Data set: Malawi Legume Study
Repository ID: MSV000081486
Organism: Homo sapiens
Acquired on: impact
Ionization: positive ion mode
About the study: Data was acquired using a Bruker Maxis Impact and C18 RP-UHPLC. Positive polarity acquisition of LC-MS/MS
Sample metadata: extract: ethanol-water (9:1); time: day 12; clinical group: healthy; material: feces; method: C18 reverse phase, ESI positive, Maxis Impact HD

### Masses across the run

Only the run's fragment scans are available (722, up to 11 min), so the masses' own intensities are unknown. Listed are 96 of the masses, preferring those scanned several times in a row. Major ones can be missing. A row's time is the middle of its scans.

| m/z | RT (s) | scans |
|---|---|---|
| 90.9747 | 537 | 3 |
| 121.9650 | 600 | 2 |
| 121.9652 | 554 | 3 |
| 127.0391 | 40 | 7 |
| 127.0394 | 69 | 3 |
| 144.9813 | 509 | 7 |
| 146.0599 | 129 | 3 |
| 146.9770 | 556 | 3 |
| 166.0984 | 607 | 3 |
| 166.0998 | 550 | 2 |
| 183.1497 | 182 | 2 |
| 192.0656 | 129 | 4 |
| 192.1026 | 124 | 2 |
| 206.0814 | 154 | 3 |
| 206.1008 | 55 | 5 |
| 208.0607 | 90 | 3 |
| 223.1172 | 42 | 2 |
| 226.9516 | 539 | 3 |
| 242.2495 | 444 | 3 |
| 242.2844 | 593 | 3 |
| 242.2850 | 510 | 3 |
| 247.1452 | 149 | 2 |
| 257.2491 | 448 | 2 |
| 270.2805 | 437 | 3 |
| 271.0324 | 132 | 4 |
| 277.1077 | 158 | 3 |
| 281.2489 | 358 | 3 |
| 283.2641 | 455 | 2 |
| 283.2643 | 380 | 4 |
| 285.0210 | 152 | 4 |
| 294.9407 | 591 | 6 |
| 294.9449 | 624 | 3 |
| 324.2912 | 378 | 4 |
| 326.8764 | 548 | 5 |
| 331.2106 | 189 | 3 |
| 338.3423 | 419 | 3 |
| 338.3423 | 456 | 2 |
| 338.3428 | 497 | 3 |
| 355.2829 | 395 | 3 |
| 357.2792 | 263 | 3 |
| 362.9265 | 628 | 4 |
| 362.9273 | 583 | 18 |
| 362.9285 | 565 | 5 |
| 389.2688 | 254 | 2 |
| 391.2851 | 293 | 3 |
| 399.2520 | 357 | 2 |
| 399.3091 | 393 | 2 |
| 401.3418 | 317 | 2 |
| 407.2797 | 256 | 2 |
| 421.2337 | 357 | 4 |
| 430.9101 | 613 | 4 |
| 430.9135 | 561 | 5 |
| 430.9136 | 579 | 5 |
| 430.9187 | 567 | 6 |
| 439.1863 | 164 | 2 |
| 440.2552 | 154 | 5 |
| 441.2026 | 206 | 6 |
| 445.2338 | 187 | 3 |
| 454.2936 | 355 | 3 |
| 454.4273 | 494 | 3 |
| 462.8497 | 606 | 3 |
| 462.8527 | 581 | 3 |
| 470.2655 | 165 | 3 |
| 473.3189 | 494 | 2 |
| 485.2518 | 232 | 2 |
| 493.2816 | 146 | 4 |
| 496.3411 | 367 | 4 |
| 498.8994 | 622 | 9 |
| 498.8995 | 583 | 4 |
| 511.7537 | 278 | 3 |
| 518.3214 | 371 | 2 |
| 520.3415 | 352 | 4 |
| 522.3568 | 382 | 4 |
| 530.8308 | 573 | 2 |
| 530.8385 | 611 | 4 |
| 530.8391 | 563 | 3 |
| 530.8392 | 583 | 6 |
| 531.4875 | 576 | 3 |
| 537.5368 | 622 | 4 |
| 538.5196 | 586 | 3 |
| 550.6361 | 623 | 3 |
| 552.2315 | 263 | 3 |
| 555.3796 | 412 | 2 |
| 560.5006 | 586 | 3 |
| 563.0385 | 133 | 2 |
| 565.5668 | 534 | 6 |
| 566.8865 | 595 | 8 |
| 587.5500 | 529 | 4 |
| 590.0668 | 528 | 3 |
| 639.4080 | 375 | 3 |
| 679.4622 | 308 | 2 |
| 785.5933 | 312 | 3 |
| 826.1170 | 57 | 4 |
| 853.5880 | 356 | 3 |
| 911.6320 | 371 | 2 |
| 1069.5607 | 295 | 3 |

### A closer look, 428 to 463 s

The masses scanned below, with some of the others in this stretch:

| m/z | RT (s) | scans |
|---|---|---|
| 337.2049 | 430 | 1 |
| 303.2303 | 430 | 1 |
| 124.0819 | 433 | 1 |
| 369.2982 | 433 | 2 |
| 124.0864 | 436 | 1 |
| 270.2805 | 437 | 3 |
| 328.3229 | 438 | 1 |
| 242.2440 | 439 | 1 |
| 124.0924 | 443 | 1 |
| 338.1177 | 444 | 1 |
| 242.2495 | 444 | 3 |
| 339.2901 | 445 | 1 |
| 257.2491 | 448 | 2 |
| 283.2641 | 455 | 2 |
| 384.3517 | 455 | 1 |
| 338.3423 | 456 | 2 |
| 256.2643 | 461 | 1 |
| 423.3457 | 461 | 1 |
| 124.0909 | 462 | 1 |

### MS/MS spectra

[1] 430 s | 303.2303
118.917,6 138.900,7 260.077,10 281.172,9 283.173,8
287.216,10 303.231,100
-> Ion formula probably C20H31O2+. A better scan would help confirm this.

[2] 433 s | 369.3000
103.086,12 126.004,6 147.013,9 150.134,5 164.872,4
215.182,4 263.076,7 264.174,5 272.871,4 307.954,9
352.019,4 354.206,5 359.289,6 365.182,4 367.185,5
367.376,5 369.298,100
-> Ion formula probably C22H41O4+. A better scan would help confirm this.

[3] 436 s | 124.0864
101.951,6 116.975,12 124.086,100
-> Ion formula C6H10N3+; adduct and structure open. A better scan would help confirm this.

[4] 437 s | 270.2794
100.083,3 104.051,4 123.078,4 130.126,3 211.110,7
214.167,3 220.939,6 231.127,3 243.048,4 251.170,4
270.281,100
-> Ion formula probably C17H36NO+. A better scan would help confirm this.

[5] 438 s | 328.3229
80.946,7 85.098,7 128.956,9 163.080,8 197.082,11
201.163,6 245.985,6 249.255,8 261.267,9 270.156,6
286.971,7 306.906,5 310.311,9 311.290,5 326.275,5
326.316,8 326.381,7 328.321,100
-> Ion formula probably C20H42NO2+.

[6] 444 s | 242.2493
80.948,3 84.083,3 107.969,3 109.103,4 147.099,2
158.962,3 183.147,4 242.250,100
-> Ion formula probably C15H32NO+. A better scan would help confirm this.

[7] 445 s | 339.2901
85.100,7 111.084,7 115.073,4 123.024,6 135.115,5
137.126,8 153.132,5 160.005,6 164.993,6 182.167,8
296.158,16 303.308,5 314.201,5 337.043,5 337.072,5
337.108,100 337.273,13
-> Ion formula probably C21H39O3+. A better scan would help confirm this. Some main peaks are unassigned, so the spectrum may be mixed.

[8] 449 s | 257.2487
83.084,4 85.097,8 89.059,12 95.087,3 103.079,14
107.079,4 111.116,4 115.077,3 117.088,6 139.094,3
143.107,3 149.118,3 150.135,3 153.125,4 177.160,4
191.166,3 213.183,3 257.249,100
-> Ion formula C16H33O2+; adduct and structure open.

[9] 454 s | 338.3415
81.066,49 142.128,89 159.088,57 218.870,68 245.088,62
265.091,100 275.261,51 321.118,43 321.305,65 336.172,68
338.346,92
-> Ion formula probably C22H44NO+. A better scan would help confirm this.

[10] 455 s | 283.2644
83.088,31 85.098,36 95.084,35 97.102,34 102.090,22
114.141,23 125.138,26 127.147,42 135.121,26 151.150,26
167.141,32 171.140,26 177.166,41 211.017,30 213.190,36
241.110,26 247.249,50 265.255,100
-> Ion formula probably C18H35O2+. Some main peaks are unassigned, so the spectrum may be mixed.

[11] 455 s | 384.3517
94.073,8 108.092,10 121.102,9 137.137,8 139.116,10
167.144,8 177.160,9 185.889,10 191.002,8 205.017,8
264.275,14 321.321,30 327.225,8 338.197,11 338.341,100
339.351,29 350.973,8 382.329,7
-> Low-mass fragments fit 167.144 C11H19O+, 121.102 C9H13+. Formula: undetermined. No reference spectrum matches.

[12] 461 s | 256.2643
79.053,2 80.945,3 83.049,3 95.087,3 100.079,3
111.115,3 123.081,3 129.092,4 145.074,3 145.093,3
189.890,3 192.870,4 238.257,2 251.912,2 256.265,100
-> Ion formula C16H34NO+; adduct and structure open. A better scan would help confirm this.

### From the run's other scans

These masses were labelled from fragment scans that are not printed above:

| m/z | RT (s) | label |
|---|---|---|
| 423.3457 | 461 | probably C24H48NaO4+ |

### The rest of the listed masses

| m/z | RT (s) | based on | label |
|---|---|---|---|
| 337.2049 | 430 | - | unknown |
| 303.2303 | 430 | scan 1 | tentatively C20H31O2+ |
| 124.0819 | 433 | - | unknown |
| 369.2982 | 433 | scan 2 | tentatively C22H41O4+ |
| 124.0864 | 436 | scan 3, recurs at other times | probably C6H10N3+ (perhaps background, or a peak's tail) |
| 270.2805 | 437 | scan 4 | tentatively C17H36NO+ |
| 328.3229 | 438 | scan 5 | tentatively C20H42NO2+ |
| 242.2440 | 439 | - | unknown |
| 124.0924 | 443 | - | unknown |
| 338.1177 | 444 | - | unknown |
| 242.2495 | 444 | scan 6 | tentatively C15H32NO+ |
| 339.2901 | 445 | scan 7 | tentatively C21H39O3+ (the spectrum may be mixed) |
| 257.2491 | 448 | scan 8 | probably C16H33O2+ |
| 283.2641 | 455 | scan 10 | tentatively C18H35O2+ (the spectrum may be mixed) |
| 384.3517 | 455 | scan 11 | unknown |
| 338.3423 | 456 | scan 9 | tentatively C22H44NO+ |
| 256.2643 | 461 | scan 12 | probably C16H34NO+ |
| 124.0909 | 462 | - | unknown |